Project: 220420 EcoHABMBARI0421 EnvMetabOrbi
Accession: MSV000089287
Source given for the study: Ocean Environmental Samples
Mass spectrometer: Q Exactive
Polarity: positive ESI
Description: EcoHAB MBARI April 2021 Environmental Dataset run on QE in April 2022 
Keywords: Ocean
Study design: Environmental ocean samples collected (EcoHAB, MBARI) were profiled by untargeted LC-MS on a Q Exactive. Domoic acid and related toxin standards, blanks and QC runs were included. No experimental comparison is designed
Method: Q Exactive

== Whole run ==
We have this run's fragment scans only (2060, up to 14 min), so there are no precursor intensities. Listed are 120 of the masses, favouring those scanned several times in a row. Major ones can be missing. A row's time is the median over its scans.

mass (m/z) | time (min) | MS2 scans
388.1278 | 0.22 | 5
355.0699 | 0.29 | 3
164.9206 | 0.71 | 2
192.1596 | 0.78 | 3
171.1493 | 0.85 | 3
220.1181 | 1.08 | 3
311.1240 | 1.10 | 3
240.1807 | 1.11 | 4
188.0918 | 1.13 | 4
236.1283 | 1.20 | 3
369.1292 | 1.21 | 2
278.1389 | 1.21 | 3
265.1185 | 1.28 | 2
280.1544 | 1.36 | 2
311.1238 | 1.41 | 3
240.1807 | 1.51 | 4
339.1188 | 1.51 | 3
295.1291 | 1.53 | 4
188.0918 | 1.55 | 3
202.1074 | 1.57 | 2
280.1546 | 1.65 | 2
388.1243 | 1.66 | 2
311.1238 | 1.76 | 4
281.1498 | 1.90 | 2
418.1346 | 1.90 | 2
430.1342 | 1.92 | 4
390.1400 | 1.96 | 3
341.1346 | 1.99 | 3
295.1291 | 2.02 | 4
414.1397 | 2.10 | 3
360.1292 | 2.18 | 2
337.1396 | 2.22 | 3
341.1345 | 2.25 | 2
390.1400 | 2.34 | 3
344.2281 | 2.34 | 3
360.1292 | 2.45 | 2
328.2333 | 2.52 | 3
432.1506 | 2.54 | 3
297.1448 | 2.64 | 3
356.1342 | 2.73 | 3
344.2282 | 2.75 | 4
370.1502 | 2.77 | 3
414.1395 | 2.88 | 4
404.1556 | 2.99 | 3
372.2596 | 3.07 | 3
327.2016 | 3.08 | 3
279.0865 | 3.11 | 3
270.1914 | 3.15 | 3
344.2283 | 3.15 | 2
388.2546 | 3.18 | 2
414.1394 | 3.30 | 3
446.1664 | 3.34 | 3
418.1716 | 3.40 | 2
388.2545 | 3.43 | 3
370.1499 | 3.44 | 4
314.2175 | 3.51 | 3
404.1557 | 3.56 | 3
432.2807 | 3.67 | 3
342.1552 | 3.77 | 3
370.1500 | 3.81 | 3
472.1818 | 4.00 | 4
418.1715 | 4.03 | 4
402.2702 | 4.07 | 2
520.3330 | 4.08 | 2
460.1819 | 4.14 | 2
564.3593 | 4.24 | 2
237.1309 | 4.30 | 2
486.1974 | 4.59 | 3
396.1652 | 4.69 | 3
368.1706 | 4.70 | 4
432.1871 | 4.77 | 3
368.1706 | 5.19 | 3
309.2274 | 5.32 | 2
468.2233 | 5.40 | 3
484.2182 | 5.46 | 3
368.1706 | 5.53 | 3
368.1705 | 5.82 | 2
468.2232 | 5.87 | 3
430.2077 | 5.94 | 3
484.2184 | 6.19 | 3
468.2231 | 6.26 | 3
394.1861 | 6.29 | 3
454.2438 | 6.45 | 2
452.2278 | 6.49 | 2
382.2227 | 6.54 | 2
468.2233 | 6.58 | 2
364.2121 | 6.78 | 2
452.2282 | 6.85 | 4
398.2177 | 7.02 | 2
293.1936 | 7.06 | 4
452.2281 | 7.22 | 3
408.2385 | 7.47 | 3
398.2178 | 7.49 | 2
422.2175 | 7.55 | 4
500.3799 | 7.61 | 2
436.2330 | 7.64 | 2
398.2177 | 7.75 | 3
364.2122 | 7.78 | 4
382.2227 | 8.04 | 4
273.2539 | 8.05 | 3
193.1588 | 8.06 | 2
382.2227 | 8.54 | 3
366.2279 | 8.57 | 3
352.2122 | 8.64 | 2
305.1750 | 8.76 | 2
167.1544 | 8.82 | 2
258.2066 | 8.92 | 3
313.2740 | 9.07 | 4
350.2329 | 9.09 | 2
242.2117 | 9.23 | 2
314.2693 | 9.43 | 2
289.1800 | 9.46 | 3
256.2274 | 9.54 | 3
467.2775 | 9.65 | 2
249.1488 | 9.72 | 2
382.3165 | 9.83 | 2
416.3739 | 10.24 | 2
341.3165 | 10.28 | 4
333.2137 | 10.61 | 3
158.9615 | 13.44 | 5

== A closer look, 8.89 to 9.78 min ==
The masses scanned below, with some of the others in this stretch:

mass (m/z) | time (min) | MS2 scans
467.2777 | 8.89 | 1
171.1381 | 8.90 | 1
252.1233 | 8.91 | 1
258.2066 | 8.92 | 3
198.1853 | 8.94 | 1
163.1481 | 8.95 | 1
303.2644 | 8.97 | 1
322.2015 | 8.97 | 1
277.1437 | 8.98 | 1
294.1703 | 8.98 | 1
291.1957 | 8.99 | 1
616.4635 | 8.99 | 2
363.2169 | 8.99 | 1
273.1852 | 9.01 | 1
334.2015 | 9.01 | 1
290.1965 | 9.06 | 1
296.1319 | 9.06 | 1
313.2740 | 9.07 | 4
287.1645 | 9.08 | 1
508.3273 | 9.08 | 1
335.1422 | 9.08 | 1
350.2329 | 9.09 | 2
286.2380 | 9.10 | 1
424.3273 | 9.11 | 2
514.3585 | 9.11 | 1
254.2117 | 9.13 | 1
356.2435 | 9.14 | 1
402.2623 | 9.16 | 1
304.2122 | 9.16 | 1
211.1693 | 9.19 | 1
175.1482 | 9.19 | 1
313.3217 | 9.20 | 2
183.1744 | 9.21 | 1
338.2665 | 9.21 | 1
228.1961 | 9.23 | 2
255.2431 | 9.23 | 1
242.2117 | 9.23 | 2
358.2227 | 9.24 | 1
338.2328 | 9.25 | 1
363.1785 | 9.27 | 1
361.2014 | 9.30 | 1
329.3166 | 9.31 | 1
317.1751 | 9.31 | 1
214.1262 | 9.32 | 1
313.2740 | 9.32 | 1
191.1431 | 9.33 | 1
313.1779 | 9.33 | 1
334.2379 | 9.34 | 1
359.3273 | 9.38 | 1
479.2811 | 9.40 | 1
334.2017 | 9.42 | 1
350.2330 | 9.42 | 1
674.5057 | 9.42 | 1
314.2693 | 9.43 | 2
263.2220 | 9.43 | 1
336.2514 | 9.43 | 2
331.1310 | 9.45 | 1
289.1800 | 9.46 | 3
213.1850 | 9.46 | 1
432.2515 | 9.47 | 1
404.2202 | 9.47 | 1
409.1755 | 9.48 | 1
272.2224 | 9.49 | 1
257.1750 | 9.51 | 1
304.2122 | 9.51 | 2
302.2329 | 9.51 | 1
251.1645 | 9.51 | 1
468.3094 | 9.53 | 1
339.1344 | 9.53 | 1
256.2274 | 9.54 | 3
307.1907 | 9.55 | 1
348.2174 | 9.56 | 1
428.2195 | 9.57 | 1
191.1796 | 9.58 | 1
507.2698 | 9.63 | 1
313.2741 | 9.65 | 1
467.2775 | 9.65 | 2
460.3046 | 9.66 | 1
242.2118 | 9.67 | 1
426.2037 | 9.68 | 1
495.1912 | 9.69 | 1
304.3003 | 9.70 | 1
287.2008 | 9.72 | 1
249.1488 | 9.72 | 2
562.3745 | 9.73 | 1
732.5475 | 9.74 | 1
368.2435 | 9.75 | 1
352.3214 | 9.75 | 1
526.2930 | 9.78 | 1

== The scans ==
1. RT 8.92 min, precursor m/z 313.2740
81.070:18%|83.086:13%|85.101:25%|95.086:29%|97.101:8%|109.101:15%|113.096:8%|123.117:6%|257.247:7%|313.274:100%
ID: Tentatively the lipid MG 16:0 (C19H38O4, [M+H-H2O]+).
Peak formulas, by exact mass: m/z 313.274 precursor; m/z 123.117 C9H15+; m/z 113.096 C7H13O+; m/z 109.101 C8H13+; m/z 97.101 C7H13+; m/z 95.086 C7H11+; m/z 85.101 C6H13+; m/z 83.086 C6H11+; m/z 81.070 C6H9+

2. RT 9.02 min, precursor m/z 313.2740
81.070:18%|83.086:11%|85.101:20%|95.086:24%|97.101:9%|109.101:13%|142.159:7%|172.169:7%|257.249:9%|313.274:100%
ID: Likely the lipid MG 16:0 (C19H38O4, [M+H-H2O]+).
Peak formulas, by exact mass: m/z 313.274 precursor; m/z 257.249 C16H33O2+; m/z 109.101 C8H13+; m/z 97.101 C7H13+; m/z 95.086 C7H11+; m/z 85.101 C6H13+; m/z 83.086 C6H11+; m/z 81.070 C6H9+

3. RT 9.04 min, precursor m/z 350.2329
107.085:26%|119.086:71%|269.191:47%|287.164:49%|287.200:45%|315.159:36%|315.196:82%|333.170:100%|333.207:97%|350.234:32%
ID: Likely formula C20H28O4 ([M+NH4]+, ion C20H32NO4+).
Peak formulas, by exact mass: m/z 350.234 precursor; m/z 333.207 C20H29O4+; m/z 315.196 C20H27O3+; m/z 287.200 C19H27O2+; m/z 287.164 C18H23O3+; m/z 269.191 C19H25O+; m/z 119.086 C9H11+; m/z 107.085 C8H11+

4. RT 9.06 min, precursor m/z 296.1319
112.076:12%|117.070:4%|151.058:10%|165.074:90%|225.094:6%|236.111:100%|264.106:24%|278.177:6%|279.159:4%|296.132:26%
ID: Likely formula C15H21NO3S ([M+H]+, ion C15H22NO3S+).
Peak formulas, by exact mass: m/z 296.132 precursor; m/z 264.106 C14H18NO2S+; m/z 236.111 C13H18NOS+; m/z 225.094 C12H17O2S+; m/z 165.074 C10H13S+; m/z 151.058 C9H11S+; m/z 117.070 C9H9+; m/z 112.076 C6H10NO+

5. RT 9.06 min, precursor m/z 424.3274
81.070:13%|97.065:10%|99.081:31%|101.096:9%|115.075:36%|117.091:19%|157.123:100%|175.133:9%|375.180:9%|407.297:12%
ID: Tentatively C=CCOCC(C)OCC(C)OCC(C)OCC(C)OCC(C)OCC(C)O or a related isomer (C21H42O7, [M+NH4]+). Likely class: Organooxygen compounds.
Structure candidates for C21H42O7 [M+NH4]+, most likely first: C=CCOCC(C)OCC(C)OCC(C)OCC(C)OCC(C)OCC(C)O (29%); other (71%)
Peak formulas, by exact mass: m/z 175.133 C9H19O3+; m/z 157.123 C9H17O2+; m/z 117.091 C6H13O2+; m/z 115.075 C6H11O2+; m/z 101.096 C6H13O+; m/z 99.081 C6H11O+; m/z 97.065 C6H9O+; m/z 81.070 C6H9+

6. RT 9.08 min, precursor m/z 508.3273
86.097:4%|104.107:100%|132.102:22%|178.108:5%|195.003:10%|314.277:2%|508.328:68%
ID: Likely CCC=CCC=CCC=CCC=CCC=CCC(=O)OCC(O)COC(OCC[N+](C)(C)C)C(=O)[O-] or a close isomer (C28H45NO7, [M+H]+).
Peak formulas, by exact mass: m/z 508.328 precursor; m/z 178.108 C7H16NO4+; m/z 132.102 C6H14NO2+; m/z 104.107 C5H14NO+

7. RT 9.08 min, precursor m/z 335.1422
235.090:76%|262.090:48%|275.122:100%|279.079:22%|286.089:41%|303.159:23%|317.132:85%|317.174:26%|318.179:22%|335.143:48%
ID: Losses from the precursor: H2O to 317.132, C4H8 to 279.079, C2H4O2 to 275.122. Tentative formulas, best first: C17H23N2O3S+, score 0.73. Top candidate: [M+H]+ of C17H22N2O3S. Assuming C17H23N2O3S+: assigned product ions: 317.132 C17H21N2O2S+, 286.089 C16H16NO2S+, 275.122 C15H19N2OS+, 262.090 C14H16NO2S+, 235.090 C12H15N2OS+.

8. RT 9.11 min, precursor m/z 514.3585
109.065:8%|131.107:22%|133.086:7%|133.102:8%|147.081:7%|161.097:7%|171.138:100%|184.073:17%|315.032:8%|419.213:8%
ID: Tentative composition C24H52NO10+. The call may need more than this one scan.
Peak formulas, by exact mass: m/z 171.138 C10H19O2+; m/z 161.097 C11H13O+; m/z 147.081 C10H11O+; m/z 133.102 C10H13+; m/z 133.086 C6H13O3+; m/z 131.107 C7H15O2+; m/z 109.065 C7H9O+

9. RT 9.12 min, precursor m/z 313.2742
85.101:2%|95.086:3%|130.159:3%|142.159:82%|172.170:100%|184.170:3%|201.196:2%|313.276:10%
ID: The ion is C19H37O3+. A better scan would help confirm this.

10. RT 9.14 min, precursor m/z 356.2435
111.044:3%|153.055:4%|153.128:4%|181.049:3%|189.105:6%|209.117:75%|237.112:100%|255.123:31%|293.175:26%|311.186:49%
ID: Likely formula C19H30O5 ([M+NH4]+, ion C19H34NO5+).
Peak formulas, by exact mass: m/z 311.186 C17H27O5+; m/z 293.175 C17H25O4+; m/z 255.123 C13H19O5+; m/z 209.117 C12H17O3+; m/z 153.128 C10H17O+

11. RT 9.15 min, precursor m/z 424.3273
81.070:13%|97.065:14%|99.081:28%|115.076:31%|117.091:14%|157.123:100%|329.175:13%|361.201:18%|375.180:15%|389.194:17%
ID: Tentative composition C21H46NO7+.
Peak formulas, by exact mass: m/z 157.123 C9H17O2+; m/z 117.091 C6H13O2+; m/z 115.076 C6H11O2+; m/z 99.081 C6H11O+; m/z 97.065 C6H9O+; m/z 81.070 C6H9+

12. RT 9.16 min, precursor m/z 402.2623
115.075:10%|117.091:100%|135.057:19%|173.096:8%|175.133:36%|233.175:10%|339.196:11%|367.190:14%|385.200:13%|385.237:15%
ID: Fragments with one fitting formula: 117.091 C6H13O2+, 115.075 C6H11O2+.

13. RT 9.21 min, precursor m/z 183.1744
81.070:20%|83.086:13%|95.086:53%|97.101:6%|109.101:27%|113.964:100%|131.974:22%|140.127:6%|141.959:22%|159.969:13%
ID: Likely formula C12H22O ([M+H]+, ion C12H23O+). Some main peaks are unassigned, so the spectrum may be mixed.

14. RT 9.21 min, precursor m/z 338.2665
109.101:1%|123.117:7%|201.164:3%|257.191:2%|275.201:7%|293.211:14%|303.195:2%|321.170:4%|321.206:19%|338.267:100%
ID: Tentative composition C18H37NNaO3+. Another ion of the same compound would help confirm this.

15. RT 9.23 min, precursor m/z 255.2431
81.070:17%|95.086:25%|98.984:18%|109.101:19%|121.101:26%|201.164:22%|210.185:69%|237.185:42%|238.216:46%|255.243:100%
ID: The ion is C15H31N2O+. A better scan would help confirm this.
Peak formulas, by exact mass: m/z 255.243 precursor; m/z 238.216 C15H28NO+; m/z 210.185 C13H24NO+; m/z 121.101 C9H13+; m/z 109.101 C8H13+; m/z 95.086 C7H11+; m/z 81.070 C6H9+

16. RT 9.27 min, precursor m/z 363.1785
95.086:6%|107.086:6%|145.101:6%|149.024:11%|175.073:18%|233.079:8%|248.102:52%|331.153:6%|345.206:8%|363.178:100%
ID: Likely formula C18H28O6 ([M+Na]+, ion C18H28NaO6+).
Peak formulas, by exact mass: m/z 363.178 precursor; m/z 331.153 C17H24NaO5+; m/z 248.102 C12H17NaO4+•; m/z 233.079 C11H14NaO4+; m/z 175.073 C9H12NaO2+; m/z 149.024 C8H5O3+; m/z 145.101 C11H13+; m/z 107.086 C8H11+; m/z 95.086 C7H11+

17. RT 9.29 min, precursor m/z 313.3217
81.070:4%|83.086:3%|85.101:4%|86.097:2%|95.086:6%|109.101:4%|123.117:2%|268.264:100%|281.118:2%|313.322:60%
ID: Likely N-[3-(dimethylamino)propyl]tetradecanamide, CCCCCCCCCCCCCC(=O)NCCCN(C)C or a close isomer (C19H40N2O, [M+H]+). Likely class: Fatty Acyls.
Peak formulas, by exact mass: m/z 313.322 precursor; m/z 268.264 C17H34NO+; m/z 95.086 C7H11+; m/z 81.070 C6H9+

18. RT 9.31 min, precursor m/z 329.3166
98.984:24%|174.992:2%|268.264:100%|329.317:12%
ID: Tentatively N,N-dimethyl-3-(tetradecanoylamino)propan-1-amine oxide, CCCCCCCCCCCCCC(=O)NCCC[N+](C)(C)[O-] or a related isomer (C19H40N2O2, [M+H]+). Likely class: Fatty Acyls.
Peak formulas, by exact mass: m/z 329.317 precursor; m/z 268.264 C17H34NO+

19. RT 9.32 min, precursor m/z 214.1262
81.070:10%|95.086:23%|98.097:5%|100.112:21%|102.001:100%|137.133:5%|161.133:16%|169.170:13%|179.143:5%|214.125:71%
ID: [M+H]+ of C11H19NOS, probably Octhilinone, CCCCCCCCn1sccc1=O.
Structure candidates for C11H19NOS [M+H]+, most likely first: Octhilinone, CCCCCCCCn1sccc1=O (85%); other (15%)
Peak formulas, by exact mass: m/z 214.125 precursor; m/z 137.133 C10H17+; m/z 102.001 C3H4NOS+; m/z 100.112 C6H14N+; m/z 98.097 C6H12N+; m/z 95.086 C7H11+; m/z 81.070 C6H9+

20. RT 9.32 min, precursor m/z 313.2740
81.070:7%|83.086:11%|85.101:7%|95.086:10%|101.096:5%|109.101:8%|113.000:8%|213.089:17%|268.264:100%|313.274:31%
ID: The ion is C19H37O3+. A better scan would help confirm this.

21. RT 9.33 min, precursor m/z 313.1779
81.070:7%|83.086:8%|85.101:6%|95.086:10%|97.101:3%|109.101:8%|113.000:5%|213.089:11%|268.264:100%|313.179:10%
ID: Fragments with one fitting formula: 109.101 C8H13+, 95.086 C7H11+, 85.101 C6H13+, 83.086 C6H11+, 81.070 C6H9+.

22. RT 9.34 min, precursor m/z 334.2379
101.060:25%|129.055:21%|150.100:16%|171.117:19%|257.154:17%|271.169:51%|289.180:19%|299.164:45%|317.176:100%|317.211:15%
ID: Likely formula C20H28O3 ([M+NH4]+, ion C20H32NO3+).
Peak formulas, by exact mass: m/z 317.211 C20H29O3+; m/z 289.180 C18H25O3+; m/z 271.169 C18H23O2+; m/z 257.154 C17H21O2+; m/z 171.117 C13H15+; m/z 129.055 C6H9O3+; m/z 101.060 C5H9O2+

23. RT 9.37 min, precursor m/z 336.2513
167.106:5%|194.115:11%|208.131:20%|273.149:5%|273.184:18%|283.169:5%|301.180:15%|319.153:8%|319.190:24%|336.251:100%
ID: The ion is C18H35NNaO3+. Another ion of the same compound would help confirm this.

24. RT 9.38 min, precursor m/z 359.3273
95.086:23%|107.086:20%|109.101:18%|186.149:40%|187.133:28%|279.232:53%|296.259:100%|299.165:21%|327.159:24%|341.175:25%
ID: Tentative composition C20H43N2O3+. The call may need more than this one scan.
Peak formulas, by exact mass: m/z 296.259 C18H34NO2+; m/z 187.133 C10H19O3+; m/z 186.149 C10H20NO2+; m/z 109.101 C8H13+; m/z 107.086 C8H11+; m/z 95.086 C7H11+

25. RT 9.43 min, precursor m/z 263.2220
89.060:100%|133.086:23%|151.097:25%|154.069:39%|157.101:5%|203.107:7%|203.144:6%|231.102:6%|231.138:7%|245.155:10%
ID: Tentatively 2-[2-(2-octoxyethoxy)ethoxy]ethanol, CCCCCCCCOCCOCCOCCO or a related isomer (C14H30O4, [M+H]+). Likely class: Organooxygen compounds.
Structure candidates for C14H30O4 [M+H]+, most likely first: 2-[2-(2-octoxyethoxy)ethoxy]ethanol, CCCCCCCCOCCOCCOCCO (19%); other (81%)
Peak formulas, by exact mass: m/z 151.097 C6H15O4+

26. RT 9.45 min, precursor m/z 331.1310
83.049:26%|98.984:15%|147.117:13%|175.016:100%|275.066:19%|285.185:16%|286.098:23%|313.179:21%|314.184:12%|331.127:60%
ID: Fragments with one fitting formula: 147.117 C11H15+, 83.049 C5H7O+. Tentative formulas, best first: C15H24O6P+, score 0.23.

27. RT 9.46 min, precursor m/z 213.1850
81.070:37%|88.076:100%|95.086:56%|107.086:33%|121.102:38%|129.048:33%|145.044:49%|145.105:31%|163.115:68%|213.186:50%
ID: The ion is C13H25O2+.

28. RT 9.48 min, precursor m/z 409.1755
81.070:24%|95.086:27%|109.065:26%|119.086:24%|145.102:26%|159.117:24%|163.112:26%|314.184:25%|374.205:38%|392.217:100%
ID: Fragments with one fitting formula: 163.112 C11H15O+, 159.117 C12H15+, 145.102 C11H13+, 119.086 C9H11+, 109.065 C7H9O+, 95.086 C7H11+, 81.070 C6H9+.

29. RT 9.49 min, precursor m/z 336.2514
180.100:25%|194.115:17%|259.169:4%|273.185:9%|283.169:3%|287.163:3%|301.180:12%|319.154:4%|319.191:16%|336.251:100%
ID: The ion is C18H35NNaO3+. Another ion of the same compound would help confirm this.

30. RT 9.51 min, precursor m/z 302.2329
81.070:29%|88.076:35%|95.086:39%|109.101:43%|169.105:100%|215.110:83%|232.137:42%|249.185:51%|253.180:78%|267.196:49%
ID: The ion is C16H32NO4+.
Peak formulas, by exact mass: m/z 267.196 C16H27O3+; m/z 253.180 C15H25O3+; m/z 249.185 C16H25O2+; m/z 109.101 C8H13+; m/z 95.086 C7H11+; m/z 81.070 C6H9+

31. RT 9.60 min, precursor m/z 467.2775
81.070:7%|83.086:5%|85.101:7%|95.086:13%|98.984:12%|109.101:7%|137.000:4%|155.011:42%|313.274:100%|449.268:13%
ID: Tentative composition C22H44O8P+.
Peak formulas, by exact mass: m/z 449.268 C22H42O7P+; m/z 313.274 C19H37O3+; m/z 155.011 C3H8O5P+; m/z 137.000 C3H6O4P+; m/z 109.101 C8H13+; m/z 98.984 H4O4P+; m/z 95.086 C7H11+; m/z 85.101 C6H13+; m/z 83.086 C6H11+; m/z 81.070 C6H9+

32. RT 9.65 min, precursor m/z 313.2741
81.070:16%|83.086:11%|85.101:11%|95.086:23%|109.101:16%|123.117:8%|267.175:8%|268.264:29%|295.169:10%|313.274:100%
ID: Tentative composition C19H37O3+.

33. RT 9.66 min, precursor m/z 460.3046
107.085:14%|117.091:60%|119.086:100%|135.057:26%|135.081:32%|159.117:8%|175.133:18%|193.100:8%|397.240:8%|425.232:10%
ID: Fragments with one fitting formula: 159.117 C12H15+, 135.081 C9H11O+, 119.086 C9H11+, 117.091 C6H13O2+, 107.085 C8H11+.

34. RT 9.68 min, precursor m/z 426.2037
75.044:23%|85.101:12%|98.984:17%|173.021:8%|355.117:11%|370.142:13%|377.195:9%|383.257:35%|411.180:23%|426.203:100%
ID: Losses from the precursor: C4H8 to 370.142. Fragments with one fitting formula: 85.101 C6H13+, 75.044 C3H7O2+.

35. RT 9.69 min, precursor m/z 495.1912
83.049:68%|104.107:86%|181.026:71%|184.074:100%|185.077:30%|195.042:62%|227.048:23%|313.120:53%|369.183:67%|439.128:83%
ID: Losses from the precursor: C4H8 to 439.128. Fragments with one fitting formula: 104.107 C5H14NO+, 83.049 C5H7O+.

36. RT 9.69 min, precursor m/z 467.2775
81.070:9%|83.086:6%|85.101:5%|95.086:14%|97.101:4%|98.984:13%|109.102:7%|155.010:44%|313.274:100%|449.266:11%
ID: Tentative composition C22H44O8P+.
Peak formulas, by exact mass: m/z 449.266 C22H42O7P+; m/z 313.274 C19H37O3+; m/z 155.010 C3H8O5P+; m/z 109.102 C8H13+; m/z 98.984 H4O4P+; m/z 97.101 C7H13+; m/z 95.086 C7H11+; m/z 85.101 C6H13+; m/z 83.086 C6H11+; m/z 81.070 C6H9+

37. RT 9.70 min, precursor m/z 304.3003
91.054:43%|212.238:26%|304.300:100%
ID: The ion is C21H38N+. Likely class: Benzene and substituted derivatives.
Peak formulas, by exact mass: m/z 304.300 precursor; m/z 212.238 C14H30N+; m/z 91.054 C7H7+

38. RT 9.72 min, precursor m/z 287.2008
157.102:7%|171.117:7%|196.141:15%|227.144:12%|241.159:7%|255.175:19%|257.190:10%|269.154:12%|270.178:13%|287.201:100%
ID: The ion is C19H27O2+.
Peak formulas, by exact mass: m/z 287.201 precursor; m/z 257.190 C18H25O+; m/z 255.175 C18H23O+; m/z 241.159 C17H21O+; m/z 227.144 C16H19O+; m/z 171.117 C13H15+; m/z 157.102 C12H13+

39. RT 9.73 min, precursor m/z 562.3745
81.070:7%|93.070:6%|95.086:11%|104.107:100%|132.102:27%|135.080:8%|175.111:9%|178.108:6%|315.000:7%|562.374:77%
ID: Tentatively LDGCC 22:6, CCC=CCC=CCC=CCC=CCC=CCC=CCCC(=O)OCC(O)COC(OCC[N+](C)(C)C)C(=O)[O-] or a related isomer (C32H51NO7, [M+H]+).
Peak formulas, by exact mass: m/z 562.374 precursor; m/z 178.108 C7H16NO4+; m/z 175.111 C12H15O+; m/z 135.080 C9H11O+; m/z 132.102 C6H14NO2+; m/z 104.107 C5H14NO+; m/z 95.086 C7H11+; m/z 93.070 C7H9+; m/z 81.070 C6H9+

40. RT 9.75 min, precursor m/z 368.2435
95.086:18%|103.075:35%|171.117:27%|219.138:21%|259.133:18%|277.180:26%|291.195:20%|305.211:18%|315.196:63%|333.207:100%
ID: Likely formula C20H30O5 ([M+NH4]+, ion C20H34NO5+).
Peak formulas, by exact mass: m/z 333.207 C20H29O4+; m/z 315.196 C20H27O3+; m/z 305.211 C19H29O3+; m/z 291.195 C18H27O3+; m/z 277.180 C17H25O3+; m/z 219.138 C14H19O2+; m/z 171.117 C13H15+; m/z 103.075 C5H11O2+; m/z 95.086 C7H11+

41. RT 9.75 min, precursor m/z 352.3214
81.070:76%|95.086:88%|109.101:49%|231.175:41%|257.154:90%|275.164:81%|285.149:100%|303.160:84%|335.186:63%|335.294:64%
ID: Likely formula C22H38O2 ([M+NH4]+, ion C22H42NO2+). Some main peaks are unassigned, so the spectrum may be mixed.

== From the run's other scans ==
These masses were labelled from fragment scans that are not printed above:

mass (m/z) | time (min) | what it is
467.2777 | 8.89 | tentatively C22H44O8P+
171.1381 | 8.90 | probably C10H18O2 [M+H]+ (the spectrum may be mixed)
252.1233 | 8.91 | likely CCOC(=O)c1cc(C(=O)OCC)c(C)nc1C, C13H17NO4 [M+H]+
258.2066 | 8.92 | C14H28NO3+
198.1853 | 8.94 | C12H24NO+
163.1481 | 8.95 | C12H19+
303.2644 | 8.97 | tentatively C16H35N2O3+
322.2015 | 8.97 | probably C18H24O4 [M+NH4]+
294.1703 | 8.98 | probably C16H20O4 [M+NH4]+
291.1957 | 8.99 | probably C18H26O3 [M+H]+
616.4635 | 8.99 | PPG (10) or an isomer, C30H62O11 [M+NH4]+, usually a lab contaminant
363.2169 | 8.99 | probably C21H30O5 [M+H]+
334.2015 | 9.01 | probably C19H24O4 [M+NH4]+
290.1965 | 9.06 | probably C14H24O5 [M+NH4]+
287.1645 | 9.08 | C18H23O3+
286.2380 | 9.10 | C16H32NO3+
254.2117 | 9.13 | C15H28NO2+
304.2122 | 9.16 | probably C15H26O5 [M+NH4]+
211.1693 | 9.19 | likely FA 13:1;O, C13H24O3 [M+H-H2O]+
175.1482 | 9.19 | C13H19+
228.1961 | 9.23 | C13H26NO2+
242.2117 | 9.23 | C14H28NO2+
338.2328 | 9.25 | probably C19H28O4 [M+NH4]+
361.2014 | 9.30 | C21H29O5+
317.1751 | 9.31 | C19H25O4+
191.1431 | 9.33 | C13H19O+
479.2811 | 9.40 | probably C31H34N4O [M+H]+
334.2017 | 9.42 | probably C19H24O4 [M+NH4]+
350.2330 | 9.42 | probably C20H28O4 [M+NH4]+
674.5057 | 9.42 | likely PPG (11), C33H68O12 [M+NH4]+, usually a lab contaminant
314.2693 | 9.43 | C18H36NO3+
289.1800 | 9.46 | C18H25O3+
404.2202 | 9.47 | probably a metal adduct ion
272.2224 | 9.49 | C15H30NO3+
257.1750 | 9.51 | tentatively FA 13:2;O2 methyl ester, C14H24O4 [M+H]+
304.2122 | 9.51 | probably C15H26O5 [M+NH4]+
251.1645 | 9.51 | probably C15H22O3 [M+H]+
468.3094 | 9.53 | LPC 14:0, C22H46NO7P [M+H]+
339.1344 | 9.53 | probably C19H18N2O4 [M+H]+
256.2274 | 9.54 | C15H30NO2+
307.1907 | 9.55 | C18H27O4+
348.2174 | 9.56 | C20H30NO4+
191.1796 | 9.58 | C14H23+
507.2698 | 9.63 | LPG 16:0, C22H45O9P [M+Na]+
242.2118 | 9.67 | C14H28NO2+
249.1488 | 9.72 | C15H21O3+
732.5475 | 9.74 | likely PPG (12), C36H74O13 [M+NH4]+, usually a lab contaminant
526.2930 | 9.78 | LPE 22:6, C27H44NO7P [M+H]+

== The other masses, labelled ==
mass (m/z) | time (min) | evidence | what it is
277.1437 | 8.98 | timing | probably [M+H]+ of the molecule that gives 294.1703 (C16H20O4)
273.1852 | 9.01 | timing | probably [M+H-H2O]+ of the molecule that gives 291.1957 (C18H26O3)
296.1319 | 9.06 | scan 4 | probably C15H21NO3S [M+H]+
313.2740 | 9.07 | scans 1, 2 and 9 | likely MG 16:0, C19H38O4 [M+H-H2O]+
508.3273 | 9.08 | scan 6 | likely CCC=CCC=CCC=CCC=CCC=CCC(=O)OCC(O)COC(OCC[N+](C)(C)C)C(=O)[O-] or an isomer, C28H45NO7 [M+H]+
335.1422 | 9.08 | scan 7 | unknown
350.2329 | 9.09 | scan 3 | probably C20H28O4 [M+NH4]+
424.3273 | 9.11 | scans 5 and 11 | tentatively C=CCOCC(C)OCC(C)OCC(C)OCC(C)OCC(C)OCC(C)O or an isomer, C21H42O7 [M+NH4]+, usually a lab contaminant
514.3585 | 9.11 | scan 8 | tentatively C24H52NO10+
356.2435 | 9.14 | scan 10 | probably C19H30O5 [M+NH4]+
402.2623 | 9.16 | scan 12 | unknown
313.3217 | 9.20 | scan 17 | likely N-[3-(dimethylamino)propyl]tetradecanamide or an isomer, C19H40N2O [M+H]+, usually a lab contaminant
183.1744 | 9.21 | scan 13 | probably C12H22O [M+H]+ (the spectrum may be mixed)
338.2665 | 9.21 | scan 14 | tentatively C18H37NNaO3+
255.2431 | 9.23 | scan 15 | probably C15H31N2O+
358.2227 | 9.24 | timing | probably [M+NH4]+ of the molecule that gives 363.1785 (C18H28O6)
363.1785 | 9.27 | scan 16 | probably C18H28O6 [M+Na]+
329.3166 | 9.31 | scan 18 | tentatively N,N-dimethyl-3-(tetradecanoylamino)propan-1-amine oxide or an isomer, C19H40N2O2 [M+H]+, usually a lab contaminant
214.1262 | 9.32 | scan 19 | likely Octhilinone, C11H19NOS [M+H]+, usually a lab contaminant
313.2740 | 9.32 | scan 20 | probably C19H37O3+
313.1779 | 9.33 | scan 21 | unknown
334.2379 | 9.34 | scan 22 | probably C20H28O3 [M+NH4]+
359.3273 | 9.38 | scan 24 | tentatively C20H43N2O3+
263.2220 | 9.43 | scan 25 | tentatively 2-[2-(2-octoxyethoxy)ethoxy]ethanol or an isomer, C14H30O4 [M+H]+, usually a lab contaminant
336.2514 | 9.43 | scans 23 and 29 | probably C18H35NNaO3+
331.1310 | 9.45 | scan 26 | unknown
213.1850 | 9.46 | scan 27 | probably C13H25O2+
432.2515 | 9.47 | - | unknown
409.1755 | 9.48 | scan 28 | unknown
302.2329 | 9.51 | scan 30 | C16H32NO4+
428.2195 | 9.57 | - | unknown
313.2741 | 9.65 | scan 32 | tentatively C19H37O3+
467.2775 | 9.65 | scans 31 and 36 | tentatively C22H44O8P+
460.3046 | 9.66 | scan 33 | unknown
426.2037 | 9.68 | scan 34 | unknown
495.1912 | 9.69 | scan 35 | unknown
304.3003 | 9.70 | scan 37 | C21H38N+
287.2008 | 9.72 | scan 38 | C19H27O2+
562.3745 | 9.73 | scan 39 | tentatively LDGCC 22:6 or an isomer, C32H51NO7 [M+H]+
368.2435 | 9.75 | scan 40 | probably C20H30O5 [M+NH4]+
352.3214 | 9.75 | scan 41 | probably C22H38O2 [M+NH4]+ (the spectrum may be mixed)

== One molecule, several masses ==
- At 8.98 min, 2 masses probably come from one molecule, C16H20O4: 294.1703 [M+NH4]+ and 277.1437 [M+H]+.
- At 8.99 min, 2 masses probably come from one molecule, C18H26O3: 291.1957 [M+H]+ and 273.1852 [M+H-H2O]+.
- At 9.27 min, 2 masses probably come from one molecule, C18H28O6: 363.1785 [M+Na]+ and 358.2227 [M+NH4]+.